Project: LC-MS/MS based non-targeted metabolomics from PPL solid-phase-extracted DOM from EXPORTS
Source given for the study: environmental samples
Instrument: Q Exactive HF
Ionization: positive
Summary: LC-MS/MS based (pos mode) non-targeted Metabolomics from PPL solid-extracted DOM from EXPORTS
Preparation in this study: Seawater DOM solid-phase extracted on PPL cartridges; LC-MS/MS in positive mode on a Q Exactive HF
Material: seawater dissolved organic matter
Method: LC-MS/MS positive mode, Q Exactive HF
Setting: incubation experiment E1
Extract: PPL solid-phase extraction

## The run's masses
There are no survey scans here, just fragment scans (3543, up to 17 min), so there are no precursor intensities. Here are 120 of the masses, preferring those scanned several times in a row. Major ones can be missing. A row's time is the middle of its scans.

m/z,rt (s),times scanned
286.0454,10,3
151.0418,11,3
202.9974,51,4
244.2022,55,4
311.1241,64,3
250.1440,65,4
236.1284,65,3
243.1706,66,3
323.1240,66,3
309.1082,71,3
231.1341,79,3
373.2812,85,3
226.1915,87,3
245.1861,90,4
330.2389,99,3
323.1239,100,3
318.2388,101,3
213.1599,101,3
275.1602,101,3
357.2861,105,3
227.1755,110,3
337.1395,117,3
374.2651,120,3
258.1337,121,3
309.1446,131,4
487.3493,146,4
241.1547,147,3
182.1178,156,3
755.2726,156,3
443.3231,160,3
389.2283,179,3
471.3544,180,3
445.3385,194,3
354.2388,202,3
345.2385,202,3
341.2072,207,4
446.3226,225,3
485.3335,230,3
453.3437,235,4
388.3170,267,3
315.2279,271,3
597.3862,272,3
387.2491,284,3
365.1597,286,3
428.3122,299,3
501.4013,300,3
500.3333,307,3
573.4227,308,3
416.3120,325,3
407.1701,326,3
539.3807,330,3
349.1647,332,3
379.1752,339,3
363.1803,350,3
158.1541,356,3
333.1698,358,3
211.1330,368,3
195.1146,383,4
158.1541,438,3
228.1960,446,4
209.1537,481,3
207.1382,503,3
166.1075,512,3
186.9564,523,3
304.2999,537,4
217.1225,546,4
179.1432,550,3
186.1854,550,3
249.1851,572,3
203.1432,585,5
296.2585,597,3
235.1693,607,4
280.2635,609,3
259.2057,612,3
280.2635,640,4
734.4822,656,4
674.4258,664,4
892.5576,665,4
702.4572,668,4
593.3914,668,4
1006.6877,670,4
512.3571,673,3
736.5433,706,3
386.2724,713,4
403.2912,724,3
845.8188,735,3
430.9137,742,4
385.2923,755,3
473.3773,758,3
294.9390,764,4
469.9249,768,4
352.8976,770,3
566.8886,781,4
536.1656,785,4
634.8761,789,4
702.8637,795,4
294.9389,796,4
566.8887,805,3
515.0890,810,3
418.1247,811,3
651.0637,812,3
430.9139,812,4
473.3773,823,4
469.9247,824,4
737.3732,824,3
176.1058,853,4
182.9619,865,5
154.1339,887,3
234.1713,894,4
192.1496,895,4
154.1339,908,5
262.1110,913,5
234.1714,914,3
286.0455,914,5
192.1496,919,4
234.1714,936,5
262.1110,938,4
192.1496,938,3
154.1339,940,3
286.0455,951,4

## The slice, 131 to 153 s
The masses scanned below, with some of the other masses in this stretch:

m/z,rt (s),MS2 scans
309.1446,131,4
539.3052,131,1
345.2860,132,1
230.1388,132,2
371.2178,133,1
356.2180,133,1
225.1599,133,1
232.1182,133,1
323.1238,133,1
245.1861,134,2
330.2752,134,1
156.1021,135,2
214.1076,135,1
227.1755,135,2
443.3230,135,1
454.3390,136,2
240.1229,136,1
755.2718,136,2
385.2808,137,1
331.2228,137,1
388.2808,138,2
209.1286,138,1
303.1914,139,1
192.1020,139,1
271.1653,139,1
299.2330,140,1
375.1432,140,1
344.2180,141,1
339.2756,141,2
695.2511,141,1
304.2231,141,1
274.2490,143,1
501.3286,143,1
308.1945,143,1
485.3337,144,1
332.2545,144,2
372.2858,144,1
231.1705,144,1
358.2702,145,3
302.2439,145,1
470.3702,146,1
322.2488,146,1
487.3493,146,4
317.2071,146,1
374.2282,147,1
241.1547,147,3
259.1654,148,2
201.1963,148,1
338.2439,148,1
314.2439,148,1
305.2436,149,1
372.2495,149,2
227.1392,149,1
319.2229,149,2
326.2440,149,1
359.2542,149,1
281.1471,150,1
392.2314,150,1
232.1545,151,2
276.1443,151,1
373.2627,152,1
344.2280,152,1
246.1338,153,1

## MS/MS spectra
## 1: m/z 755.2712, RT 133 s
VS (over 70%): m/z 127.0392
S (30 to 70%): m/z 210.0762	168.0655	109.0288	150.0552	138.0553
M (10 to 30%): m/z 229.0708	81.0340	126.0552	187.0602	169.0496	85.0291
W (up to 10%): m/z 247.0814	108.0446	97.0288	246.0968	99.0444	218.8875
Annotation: Best ion formula, uncertain: C30H47N2O20+. (p = 0.55).
Peaks: 247.0814 = C10H15O7+ | 229.0708 = C10H13O6+ | 210.0762 = C10H12NO4+ | 187.0602 = C8H11O5+ | 169.0496 = C8H9O4+ | 168.0655 = C8H10NO3+ | 150.0552 = C8H8NO2+ | 138.0553 = C7H8NO2+ | 127.0392 = C6H7O3+ | 126.0552 = C6H8NO2+ | 109.0288 = C6H5O2+ | 108.0446 = C6H6NO+ | 99.0444 = C5H7O2+ | 97.0288 = C5H5O2+ | 85.0291 = C4H5O2+ | 81.0340 = C5H5O+

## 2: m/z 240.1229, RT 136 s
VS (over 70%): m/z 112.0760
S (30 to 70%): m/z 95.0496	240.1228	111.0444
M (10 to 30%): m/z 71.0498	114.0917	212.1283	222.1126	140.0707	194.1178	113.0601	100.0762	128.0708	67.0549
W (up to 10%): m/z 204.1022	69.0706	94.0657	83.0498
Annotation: The ion is C12H18NO4+. (p = 1.00).
Peaks: 240.1228 = C12H18NO4+ (precursor) | 222.1126 = C12H16NO3+ (H2O lost) | 212.1283 = C11H18NO3+ (CO lost) | 204.1022 = C12H14NO2+ (2 H2O lost) | 194.1178 = C11H16NO2+ (CH2O2 lost) | 140.0707 = C7H10NO2+ | 128.0708 = C6H10NO2+ | 114.0917 = C6H12NO+ | 113.0601 = C6H9O2+ | 112.0760 = C6H10NO+ | 111.0444 = C6H7O2+ | 100.0762 = C5H10NO+ | 95.0496 = C6H7O+ | 94.0657 = C6H8N+ | 83.0498 = C5H7O+ | 71.0498 = C4H7O+ | 69.0706 = C5H9+ | 67.0549 = C5H7+

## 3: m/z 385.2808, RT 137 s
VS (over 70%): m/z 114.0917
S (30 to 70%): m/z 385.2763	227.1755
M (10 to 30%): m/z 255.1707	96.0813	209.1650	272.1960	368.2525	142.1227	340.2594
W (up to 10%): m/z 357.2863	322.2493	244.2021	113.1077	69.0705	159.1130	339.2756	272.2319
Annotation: C19H37N4O4+; most likely C19H36N4O4 as [M+H]+. No structure assigned. (p = 0.88). Likely class: Carboxylic acids and derivatives.
Peaks: 357.2863 = C18H37N4O3+ (CO lost) | 322.2493 = C18H32N3O2+ (CH5NO2 lost) | 255.1707 = C13H23N2O3+ | 244.2021 = C12H26N3O2+ | 227.1755 = C12H23N2O2+ | 209.1650 = C12H21N2O+ | 159.1130 = C7H15N2O2+ | 142.1227 = C8H16NO+ | 114.0917 = C6H12NO+ | 113.1077 = C6H13N2+ | 96.0813 = C6H10N+ | 69.0705 = C5H9+

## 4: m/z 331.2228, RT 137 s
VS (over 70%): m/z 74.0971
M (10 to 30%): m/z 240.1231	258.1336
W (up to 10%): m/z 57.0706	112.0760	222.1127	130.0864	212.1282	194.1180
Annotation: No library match. Ranked ion formulas (unconfirmed): C16H31N2O5+ 0.32. Small ions: 112.0760 C6H10NO+, 74.0971 C4H12N+.

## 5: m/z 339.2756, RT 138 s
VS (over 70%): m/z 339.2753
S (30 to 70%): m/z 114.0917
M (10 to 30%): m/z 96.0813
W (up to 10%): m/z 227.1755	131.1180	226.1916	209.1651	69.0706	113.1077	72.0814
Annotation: Best ion formula, uncertain: C18H35N4O2+. (p = 0.89).
Peaks: 339.2753 = C18H35N4O2+ (precursor) | 227.1755 = C12H23N2O2+ | 226.1916 = C12H24N3O+ | 209.1651 = C12H21N2O+ | 131.1180 = C6H15N2O+ | 114.0917 = C6H12NO+ | 113.1077 = C6H13N2+ | 96.0813 = C6H10N+ | 69.0706 = C5H9+

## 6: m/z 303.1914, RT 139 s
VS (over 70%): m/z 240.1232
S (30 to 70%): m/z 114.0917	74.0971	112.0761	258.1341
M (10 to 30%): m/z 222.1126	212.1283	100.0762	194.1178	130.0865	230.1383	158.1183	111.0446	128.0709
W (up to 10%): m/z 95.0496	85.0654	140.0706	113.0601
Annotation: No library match. No formula scored well. Precursor loses C2H7N to 258.1341, C3H9NO2 to 212.1283. Small ions: 158.1183 C8H16NO2+, 140.0706 C7H10NO2+, 130.0865 C6H12NO2+, 128.0709 C6H10NO2+, 114.0917 C6H12NO+, 113.0601 C6H9O2+, 112.0761 C6H10NO+, 111.0446 C6H7O2+, 100.0762 C5H10NO+, 95.0496 C6H7O+, 85.0654 C5H9O+, 74.0971 C4H12N+.

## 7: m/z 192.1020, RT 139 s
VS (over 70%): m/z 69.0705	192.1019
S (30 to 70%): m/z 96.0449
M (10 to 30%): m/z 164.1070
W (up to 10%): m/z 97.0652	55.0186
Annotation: The ion is C11H14NO2+. (p = 0.99).
Peaks: 192.1019 = C11H14NO2+ (precursor) | 164.1070 = C10H14NO+ (CO lost) | 97.0652 = C6H9O+ (C5H5NO lost) | 96.0449 = C5H6NO+ (C6H8O lost) | 69.0705 = C5H9+

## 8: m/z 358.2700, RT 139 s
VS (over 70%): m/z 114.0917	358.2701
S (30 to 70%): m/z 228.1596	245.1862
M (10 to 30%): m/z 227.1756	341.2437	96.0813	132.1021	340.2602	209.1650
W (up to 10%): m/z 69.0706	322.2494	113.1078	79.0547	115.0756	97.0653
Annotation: [M+H]+ of C18H35N3O4, probably 6-[6-(6-aminohexanoylamino)hexanoylamino]hexanoic acid, NCCCCCC(=O)NCCCCCC(=O)NCCCCCC(=O)O. (p = 0.71).
Peaks: 358.2701 = C18H36N3O4+ (precursor) | 340.2602 = C18H34N3O3+ (H2O lost) | 322.2494 = C18H32N3O2+ (2 H2O lost) | 245.1862 = C12H25N2O3+ (*NCCCCCC(=O)NCCCCCC(=O)O) | 228.1596 = C12H22NO3+ (*CCCCCC(=O)NCCCCCC(=O)O) | 227.1756 = C12H23N2O2+ (*C(=O)CCCCCNC(=O)CCCCCN) | 209.1650 = C12H21N2O+ | 132.1021 = C6H14NO2+ (*NCCCCCC(=O)O) | 114.0917 = C6H12NO+ (*C(=O)CCCCCN) | 113.1078 = C6H13N2+ | 96.0813 = C6H10N+ | 69.0706 = C5H9+
Ranked candidates for C18H35N3O4 [M+H]+: 6-[6-(6-aminohexanoylamino)hexanoylamino]hexanoic acid, NCCCCCC(=O)NCCCCCC(=O)NCCCCCC(=O)O: 0.71 | other: 0.29

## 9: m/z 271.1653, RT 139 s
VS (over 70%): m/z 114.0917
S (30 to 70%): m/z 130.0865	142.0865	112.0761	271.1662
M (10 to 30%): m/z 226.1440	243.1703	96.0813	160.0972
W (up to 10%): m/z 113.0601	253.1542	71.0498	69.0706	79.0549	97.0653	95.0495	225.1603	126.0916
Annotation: The ion is C13H23N2O4+. (p = 0.96).
Peaks: 271.1662 = C13H23N2O4+ (precursor) | 243.1703 = C12H23N2O3+ (CO lost) | 226.1440 = C12H20NO3+ (CH3NO lost) | 160.0972 = C7H14NO3+ | 142.0865 = C7H12NO2+ | 130.0865 = C6H12NO2+ | 114.0917 = C6H12NO+ | 113.0601 = C6H9O2+ | 112.0761 = C6H10NO+ | 96.0813 = C6H10N+ | 71.0498 = C4H7O+ | 69.0706 = C5H9+

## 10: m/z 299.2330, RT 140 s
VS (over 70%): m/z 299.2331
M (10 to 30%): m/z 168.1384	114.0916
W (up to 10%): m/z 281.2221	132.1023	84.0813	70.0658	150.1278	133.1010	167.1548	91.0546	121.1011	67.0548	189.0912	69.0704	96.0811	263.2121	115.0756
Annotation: Best ion formula, uncertain: C16H31N2O3+. (p = 0.72).
Peaks: 299.2331 = C16H31N2O3+ (precursor) | 263.2121 = C16H27N2O+ (2 H2O lost) | 168.1384 = C10H18NO+ | 167.1548 = C10H19N2+ | 150.1278 = C10H16N+ | 133.1010 = C10H13+ | 132.1023 = C6H14NO2+ | 121.1011 = C9H13+ | 115.0756 = C6H11O2+ | 114.0916 = C6H12NO+ | 96.0811 = C6H10N+ | 91.0546 = C7H7+ | 84.0813 = C5H10N+ | 70.0658 = C4H8N+ | 69.0704 = C5H9+ | 67.0548 = C5H7+

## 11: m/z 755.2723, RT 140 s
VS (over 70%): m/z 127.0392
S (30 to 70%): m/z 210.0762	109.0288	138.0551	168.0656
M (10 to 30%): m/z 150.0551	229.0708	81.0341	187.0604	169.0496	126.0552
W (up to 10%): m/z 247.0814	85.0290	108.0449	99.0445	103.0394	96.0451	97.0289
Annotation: Best ion formula, uncertain: C30H47N2O20+. (p = 0.55).
Peaks: 247.0814 = C10H15O7+ | 229.0708 = C10H13O6+ | 210.0762 = C10H12NO4+ | 187.0604 = C8H11O5+ | 169.0496 = C8H9O4+ | 168.0656 = C8H10NO3+ | 150.0551 = C8H8NO2+ | 138.0551 = C7H8NO2+ | 127.0392 = C6H7O3+ | 126.0552 = C6H8NO2+ | 109.0288 = C6H5O2+ | 108.0449 = C6H6NO+ | 103.0394 = C4H7O3+ | 99.0445 = C5H7O2+ | 97.0289 = C5H5O2+ | 96.0451 = C5H6NO+ | 85.0290 = C4H5O2+ | 81.0341 = C5H5O+

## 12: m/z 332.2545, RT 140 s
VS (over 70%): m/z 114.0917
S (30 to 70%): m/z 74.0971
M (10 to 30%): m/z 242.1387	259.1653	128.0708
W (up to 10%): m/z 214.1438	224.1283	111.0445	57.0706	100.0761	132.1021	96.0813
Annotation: Best ion formula, uncertain: C16H34N3O4+. (p = 0.61).
Peaks: 259.1653 = C12H23N2O4+ (C4H11N lost) | 214.1438 = C11H20NO3+ | 128.0708 = C6H10NO2+ | 114.0917 = C6H12NO+ | 74.0971 = C4H12N+

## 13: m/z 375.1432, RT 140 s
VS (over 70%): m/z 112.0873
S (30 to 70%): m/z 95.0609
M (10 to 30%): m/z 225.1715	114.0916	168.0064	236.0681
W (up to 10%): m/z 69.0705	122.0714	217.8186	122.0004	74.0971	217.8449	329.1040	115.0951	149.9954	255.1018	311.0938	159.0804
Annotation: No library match. No formula scored well. Small ions: 122.0714 C6H8N3+, 114.0916 C6H12NO+, 112.0873 C5H10N3+, 95.0609 C5H7N2+, 74.0971 C4H12N+, 69.0705 C5H9+.

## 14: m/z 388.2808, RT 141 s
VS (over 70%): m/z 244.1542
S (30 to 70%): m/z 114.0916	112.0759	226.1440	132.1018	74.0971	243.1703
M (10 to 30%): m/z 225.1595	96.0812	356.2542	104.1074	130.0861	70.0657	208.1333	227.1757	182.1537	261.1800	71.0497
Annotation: The ion is C19H38N3O5+. (p = 0.92).
Peaks: 244.1542 = C12H22NO4+ | 243.1703 = C12H23N2O3+ | 227.1757 = C12H23N2O2+ | 226.1440 = C12H20NO3+ | 208.1333 = C12H18NO2+ | 182.1537 = C11H20NO+ | 132.1018 = C6H14NO2+ | 130.0861 = C6H12NO2+ | 114.0916 = C6H12NO+ | 112.0759 = C6H10NO+ | 104.1074 = C5H14NO+ | 96.0812 = C6H10N+ | 74.0971 = C4H12N+ | 71.0497 = C4H7O+ | 70.0657 = C4H8N+

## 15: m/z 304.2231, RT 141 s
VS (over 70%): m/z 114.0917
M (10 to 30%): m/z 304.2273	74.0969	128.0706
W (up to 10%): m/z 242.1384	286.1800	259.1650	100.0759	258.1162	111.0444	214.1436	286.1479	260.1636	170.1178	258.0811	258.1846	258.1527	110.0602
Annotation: Best ion formula, uncertain: C14H30N3O4+. (p = 0.54).
Peaks: 304.2273 = C14H30N3O4+ (precursor) | 214.1436 = C11H20NO3+ (C3H10N2O lost) | 170.1178 = C9H16NO2+ | 128.0706 = C6H10NO2+ | 114.0917 = C6H12NO+ | 111.0444 = C6H7O2+ | 100.0759 = C5H10NO+ | 74.0969 = C4H12N+

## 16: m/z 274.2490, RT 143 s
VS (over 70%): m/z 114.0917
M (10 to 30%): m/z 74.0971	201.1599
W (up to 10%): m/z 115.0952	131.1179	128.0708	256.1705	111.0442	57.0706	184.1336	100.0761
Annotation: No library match. Ranked ion formulas (unconfirmed): C14H32N3O2+ 0.44. Small ions: 114.0917 C6H12NO+, 74.0971 C4H12N+.

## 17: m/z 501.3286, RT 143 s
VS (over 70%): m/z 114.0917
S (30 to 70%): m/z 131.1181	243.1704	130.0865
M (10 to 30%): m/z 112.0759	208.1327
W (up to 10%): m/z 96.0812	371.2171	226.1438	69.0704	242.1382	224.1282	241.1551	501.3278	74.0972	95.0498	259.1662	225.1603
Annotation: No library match. No formula scored well. Small ions: 131.1181 C6H15N2O+, 130.0865 C6H12NO2+, 114.0917 C6H12NO+, 112.0759 C6H10NO+, 96.0812 C6H10N+, 69.0704 C5H9+.

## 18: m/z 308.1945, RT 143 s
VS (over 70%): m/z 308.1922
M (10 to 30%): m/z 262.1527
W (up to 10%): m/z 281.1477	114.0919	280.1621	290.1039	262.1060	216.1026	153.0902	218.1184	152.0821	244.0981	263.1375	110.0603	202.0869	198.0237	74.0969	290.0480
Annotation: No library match. No formula scored well. Precursor loses C2H6O to 262.1527. Small ions: 114.0919 C6H12NO+, 110.0603 C6H8NO+, 74.0969 C4H12N+.

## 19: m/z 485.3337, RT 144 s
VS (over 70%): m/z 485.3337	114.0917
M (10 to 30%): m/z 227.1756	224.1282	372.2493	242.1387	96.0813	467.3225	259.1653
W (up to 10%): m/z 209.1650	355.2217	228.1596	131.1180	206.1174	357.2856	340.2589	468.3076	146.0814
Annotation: C24H45N4O6+; most likely C24H44N4O6 as [M+H]+. No structure assigned. (p = 0.85).
Peaks: 485.3337 = C24H45N4O6+ (precursor) | 468.3076 = C24H42N3O6+ (NH3 lost) | 259.1653 = C12H23N2O4+ | 242.1387 = C12H20NO4+ | 228.1596 = C12H22NO3+ | 227.1756 = C12H23N2O2+ | 224.1282 = C12H18NO3+ | 209.1650 = C12H21N2O+ | 206.1174 = C12H16NO2+ | 146.0814 = C6H12NO3+ | 131.1180 = C6H15N2O+ | 114.0917 = C6H12NO+ | 96.0813 = C6H10N+

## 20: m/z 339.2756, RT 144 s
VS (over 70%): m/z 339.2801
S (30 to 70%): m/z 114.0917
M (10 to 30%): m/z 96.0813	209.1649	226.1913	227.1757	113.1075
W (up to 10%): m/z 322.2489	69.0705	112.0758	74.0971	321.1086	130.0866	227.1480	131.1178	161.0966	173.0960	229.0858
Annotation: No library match. No formula scored well. Precursor loses NH3 to 322.2489. Small ions: 130.0866 C6H12NO2+, 114.0917 C6H12NO+, 113.1075 C6H13N2+, 112.0758 C6H10NO+, 96.0813 C6H10N+, 74.0971 C4H12N+, 69.0705 C5H9+.

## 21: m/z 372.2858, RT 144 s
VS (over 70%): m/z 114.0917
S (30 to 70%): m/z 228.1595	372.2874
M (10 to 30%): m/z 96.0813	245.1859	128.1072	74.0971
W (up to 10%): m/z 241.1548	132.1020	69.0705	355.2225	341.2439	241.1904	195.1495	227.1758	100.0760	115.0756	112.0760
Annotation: The ion is C19H38N3O4+. Possibly formed in the source. (p = 0.98).
Peaks: 372.2874 = C19H38N3O4+ (precursor) | 341.2439 = C18H33N2O4+ (CH5N lost) | 245.1859 = C12H25N2O3+ | 241.1548 = C12H21N2O3+ | 228.1595 = C12H22NO3+ | 227.1758 = C12H23N2O2+ | 195.1495 = C11H19N2O+ | 132.1020 = C6H14NO2+ | 128.1072 = C7H14NO+ | 115.0756 = C6H11O2+ | 114.0917 = C6H12NO+ | 112.0760 = C6H10NO+ | 100.0760 = C5H10NO+ | 96.0813 = C6H10N+ | 74.0971 = C4H12N+ | 69.0705 = C5H9+

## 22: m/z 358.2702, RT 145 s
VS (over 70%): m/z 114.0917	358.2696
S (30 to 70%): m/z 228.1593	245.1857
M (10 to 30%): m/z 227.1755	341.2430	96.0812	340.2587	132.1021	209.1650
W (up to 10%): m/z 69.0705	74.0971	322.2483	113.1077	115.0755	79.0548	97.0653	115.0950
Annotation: [M+H]+ of C18H35N3O4, probably 6-[6-(6-aminohexanoylamino)hexanoylamino]hexanoic acid, NCCCCCC(=O)NCCCCCC(=O)NCCCCCC(=O)O. (p = 0.71).
Peaks: 358.2696 = C18H36N3O4+ (precursor) | 228.1593 = C12H22NO3+ (*CCCCCC(=O)NCCCCCC(=O)O) | 227.1755 = C12H23N2O2+ (*C(=O)CCCCCNC(=O)CCCCCN) | 209.1650 = C12H21N2O+ | 132.1021 = C6H14NO2+ (*NCCCCCC(=O)O) | 114.0917 = C6H12NO+ (*C(=O)CCCCCN) | 113.1077 = C6H13N2+ | 96.0812 = C6H10N+ | 74.0971 = C4H12N+ (*CCCCN) | 69.0705 = C5H9+
Ranked candidates for C18H35N3O4 [M+H]+: 6-[6-(6-aminohexanoylamino)hexanoylamino]hexanoic acid, NCCCCCC(=O)NCCCCCC(=O)NCCCCCC(=O)O: 0.71 | other: 0.29

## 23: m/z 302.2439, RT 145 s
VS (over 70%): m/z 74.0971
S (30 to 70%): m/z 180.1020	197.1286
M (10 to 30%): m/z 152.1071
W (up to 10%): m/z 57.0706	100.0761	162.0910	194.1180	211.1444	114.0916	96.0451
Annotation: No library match. Ranked ion formulas (unconfirmed): C15H32N3O3+ 0.20. Small ions: 152.1071 C9H14NO+, 100.0761 C5H10NO+, 74.0971 C4H12N+.

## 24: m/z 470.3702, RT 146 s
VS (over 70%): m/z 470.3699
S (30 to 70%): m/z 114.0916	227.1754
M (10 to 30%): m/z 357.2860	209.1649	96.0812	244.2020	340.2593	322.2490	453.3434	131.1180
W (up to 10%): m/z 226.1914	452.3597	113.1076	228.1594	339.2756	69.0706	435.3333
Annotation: The ion is C24H48N5O4+. (p = 0.99). Likely class: Carboxylic acids and derivatives.
Peaks: 470.3699 = C24H48N5O4+ (precursor) | 244.2020 = C12H26N3O2+ | 228.1594 = C12H22NO3+ | 227.1754 = C12H23N2O2+ | 226.1914 = C12H24N3O+ | 209.1649 = C12H21N2O+ | 131.1180 = C6H15N2O+ | 114.0916 = C6H12NO+ | 113.1076 = C6H13N2+ | 96.0812 = C6H10N+ | 69.0706 = C5H9+

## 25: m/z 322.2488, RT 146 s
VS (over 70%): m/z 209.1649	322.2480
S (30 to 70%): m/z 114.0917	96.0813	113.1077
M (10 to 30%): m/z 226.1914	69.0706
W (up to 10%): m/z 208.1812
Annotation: Comes out with scan 8, and the two masses fit one molecule, C18H35N3O4, as [M+H]+ there and [M+H-2H2O]+ here. Going by this scan only: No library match. No formula scored well. Small ions: 114.0917 C6H12NO+, 113.1077 C6H13N2+, 96.0813 C6H10N+, 69.0706 C5H9+.

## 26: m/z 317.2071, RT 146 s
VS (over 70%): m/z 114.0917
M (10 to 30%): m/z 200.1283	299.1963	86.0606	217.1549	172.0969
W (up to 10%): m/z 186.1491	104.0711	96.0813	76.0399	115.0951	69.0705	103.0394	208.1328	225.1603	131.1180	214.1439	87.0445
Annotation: Tentatively CC(C)(C)OC(=O)NCCCCCC(=O)NCCCC(=O)O or a related isomer (C15H28N2O5, [M+H]+). (p = 0.50).
Peaks: 225.1603 = C12H21N2O2+ (C3H8O3 lost) | 217.1549 = C10H21N2O3+ | 200.1283 = C10H18NO3+ | 186.1491 = C10H20NO2+ | 172.0969 = C8H14NO3+ | 131.1180 = C6H15N2O+ | 114.0917 = C6H12NO+ | 104.0711 = C4H10NO2+ | 103.0394 = C4H7O3+ | 96.0813 = C6H10N+ | 86.0606 = C4H8NO+ | 76.0399 = C2H6NO2+ | 69.0705 = C5H9+
Ranked candidates for C15H28N2O5 [M+H]+: CC(C)(C)OC(=O)NCCCCCC(=O)NCCCC(=O)O: 0.12 | other: 0.88

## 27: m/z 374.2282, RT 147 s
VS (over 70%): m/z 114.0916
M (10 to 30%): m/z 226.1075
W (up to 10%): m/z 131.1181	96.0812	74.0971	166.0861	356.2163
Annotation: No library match. Ranked ion formulas (unconfirmed): C17H32N3O6+ 0.45. Small ions: 131.1181 C6H15N2O+, 114.0916 C6H12NO+, 96.0812 C6H10N+.

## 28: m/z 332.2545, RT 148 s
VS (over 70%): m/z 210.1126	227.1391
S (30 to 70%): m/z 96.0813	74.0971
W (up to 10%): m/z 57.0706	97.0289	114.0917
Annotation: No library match. No formula scored well. Small ions: 96.0813 C6H10N+, 74.0971 C4H12N+.

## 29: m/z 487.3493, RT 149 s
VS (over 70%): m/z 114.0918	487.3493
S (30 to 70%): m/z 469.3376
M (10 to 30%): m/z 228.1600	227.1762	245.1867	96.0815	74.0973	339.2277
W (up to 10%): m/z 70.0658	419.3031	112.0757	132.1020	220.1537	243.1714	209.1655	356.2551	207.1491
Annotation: C24H47N4O6+; most likely C24H46N4O6 as [M+H]+. No structure assigned. (p = 0.84).
Peaks: 487.3493 = C24H47N4O6+ (precursor) | 419.3031 = C23H39N4O3+ | 356.2551 = C18H34N3O4+ | 245.1867 = C12H25N2O3+ | 243.1714 = C12H23N2O3+ | 228.1600 = C12H22NO3+ | 227.1762 = C12H23N2O2+ | 209.1655 = C12H21N2O+ | 207.1491 = C12H19N2O+ | 132.1020 = C6H14NO2+ | 114.0918 = C6H12NO+ | 112.0757 = C6H10NO+ | 96.0815 = C6H10N+ | 74.0973 = C4H12N+ | 70.0658 = C4H8N+

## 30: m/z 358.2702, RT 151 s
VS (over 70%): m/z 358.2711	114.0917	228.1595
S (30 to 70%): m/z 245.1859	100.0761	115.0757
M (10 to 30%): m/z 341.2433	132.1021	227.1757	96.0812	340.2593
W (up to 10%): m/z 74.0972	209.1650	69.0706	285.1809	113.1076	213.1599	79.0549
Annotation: Tentatively 6-[6-(6-aminohexanoylamino)hexanoylamino]hexanoic acid, NCCCCCC(=O)NCCCCCC(=O)NCCCCCC(=O)O (C18H35N3O4, [M+H]+). (p = 0.69).
Peaks: 358.2711 = C18H36N3O4+ (precursor) | 285.1809 = C14H25N2O4+ (C4H11N lost) | 245.1859 = C12H25N2O3+ | 228.1595 = C12H22NO3+ | 227.1757 = C12H23N2O2+ | 213.1599 = C11H21N2O2+ | 209.1650 = C12H21N2O+ | 132.1021 = C6H14NO2+ | 115.0757 = C6H11O2+ | 114.0917 = C6H12NO+ | 113.1076 = C6H13N2+ | 100.0761 = C5H10NO+ | 96.0812 = C6H10N+ | 79.0549 = C6H7+ | 74.0972 = C4H12N+ | 69.0706 = C5H9+
Ranked candidates for C18H35N3O4 [M+H]+: 6-[6-(6-aminohexanoylamino)hexanoylamino]hexanoic acid, NCCCCCC(=O)NCCCCCC(=O)NCCCCCC(=O)O: 0.69 | other: 0.31

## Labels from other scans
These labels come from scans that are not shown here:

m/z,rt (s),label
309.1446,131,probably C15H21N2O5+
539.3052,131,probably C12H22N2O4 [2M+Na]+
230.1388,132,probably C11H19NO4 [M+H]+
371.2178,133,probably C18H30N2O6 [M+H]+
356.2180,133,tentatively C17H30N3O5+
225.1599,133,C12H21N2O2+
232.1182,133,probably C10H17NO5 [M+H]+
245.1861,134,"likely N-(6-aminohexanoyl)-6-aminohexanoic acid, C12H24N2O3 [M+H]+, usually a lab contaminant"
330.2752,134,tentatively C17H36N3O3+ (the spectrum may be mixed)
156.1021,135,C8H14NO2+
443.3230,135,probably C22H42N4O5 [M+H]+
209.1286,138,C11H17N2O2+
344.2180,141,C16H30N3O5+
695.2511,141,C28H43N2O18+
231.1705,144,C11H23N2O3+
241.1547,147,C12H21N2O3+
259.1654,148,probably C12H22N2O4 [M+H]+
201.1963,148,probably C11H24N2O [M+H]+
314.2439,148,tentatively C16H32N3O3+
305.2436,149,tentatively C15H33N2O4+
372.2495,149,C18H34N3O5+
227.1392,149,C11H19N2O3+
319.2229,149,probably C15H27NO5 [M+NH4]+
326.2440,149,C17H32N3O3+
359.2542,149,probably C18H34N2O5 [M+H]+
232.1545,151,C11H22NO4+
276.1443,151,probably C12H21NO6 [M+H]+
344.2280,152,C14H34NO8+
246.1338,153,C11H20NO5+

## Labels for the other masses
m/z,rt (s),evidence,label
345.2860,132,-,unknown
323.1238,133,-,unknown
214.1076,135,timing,probably [M+H-H2O]+ of the molecule that gives 232.1182 (C10H17NO5)
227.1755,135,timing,"probably [M+H-H2O]+ of the molecule that gives 245.1861 (likely N-(6-aminohexanoyl)-6-aminohexanoic acid), usually a lab contaminant"
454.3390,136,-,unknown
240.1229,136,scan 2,C12H18NO4+
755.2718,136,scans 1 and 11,tentatively C30H47N2O20+
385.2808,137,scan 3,probably C19H36N4O4 [M+H]+
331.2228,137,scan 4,unknown
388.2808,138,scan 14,C19H38N3O5+
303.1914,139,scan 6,unknown
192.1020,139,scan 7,C11H14NO2+
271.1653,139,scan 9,C13H23N2O4+
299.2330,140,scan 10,tentatively C16H31N2O3+
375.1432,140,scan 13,unknown
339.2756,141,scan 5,tentatively C18H35N4O2+
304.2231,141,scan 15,tentatively C14H30N3O4+
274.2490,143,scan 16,unknown
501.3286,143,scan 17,unknown
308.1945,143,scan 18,unknown
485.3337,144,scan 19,probably C24H44N4O6 [M+H]+
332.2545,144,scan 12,tentatively C16H34N3O4+
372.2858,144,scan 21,C19H38N3O4+
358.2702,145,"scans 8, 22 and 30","likely 6-[6-(6-aminohexanoylamino)hexanoylamino]hexanoic acid, C18H35N3O4 [M+H]+, usually a lab contaminant"
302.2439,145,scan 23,unknown
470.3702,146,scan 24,C24H48N5O4+
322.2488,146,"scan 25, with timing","probably [M+H-2H2O]+ of the molecule that gives 358.2702 (C18H35N3O4), usually a lab contaminant"
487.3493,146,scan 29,probably C24H46N4O6 [M+H]+
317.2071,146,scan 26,"tentatively CC(C)(C)OC(=O)NCCCCCC(=O)NCCCC(=O)O or an isomer, C15H28N2O5 [M+H]+"
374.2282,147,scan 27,unknown
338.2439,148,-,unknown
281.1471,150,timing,probably [M+Na]+ of the molecule that gives 259.1654 (C12H22N2O4)
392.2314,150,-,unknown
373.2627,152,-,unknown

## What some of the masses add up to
- At 133 s, 2 masses probably come from one molecule, C10H17NO5: 232.1182 [M+H]+ and 214.1076 [M+H-H2O]+.
- At 134 s, 2 masses probably come from one molecule, likely N-(6-aminohexanoyl)-6-aminohexanoic acid (C12H24N2O3), usually a lab contaminant: 245.1861 [M+H]+ and 227.1755 [M+H-H2O]+.
- At 145 s, 2 masses probably come from one molecule, likely 6-[6-(6-aminohexanoylamino)hexanoylamino]hexanoic acid (C18H35N3O4), usually a lab contaminant: 358.2702 [M+H]+ and 322.2488 [M+H-2H2O]+.
- At 148 s, 2 masses probably come from one molecule, C12H22N2O4: 259.1654 [M+H]+ and 281.1471 [M+Na]+.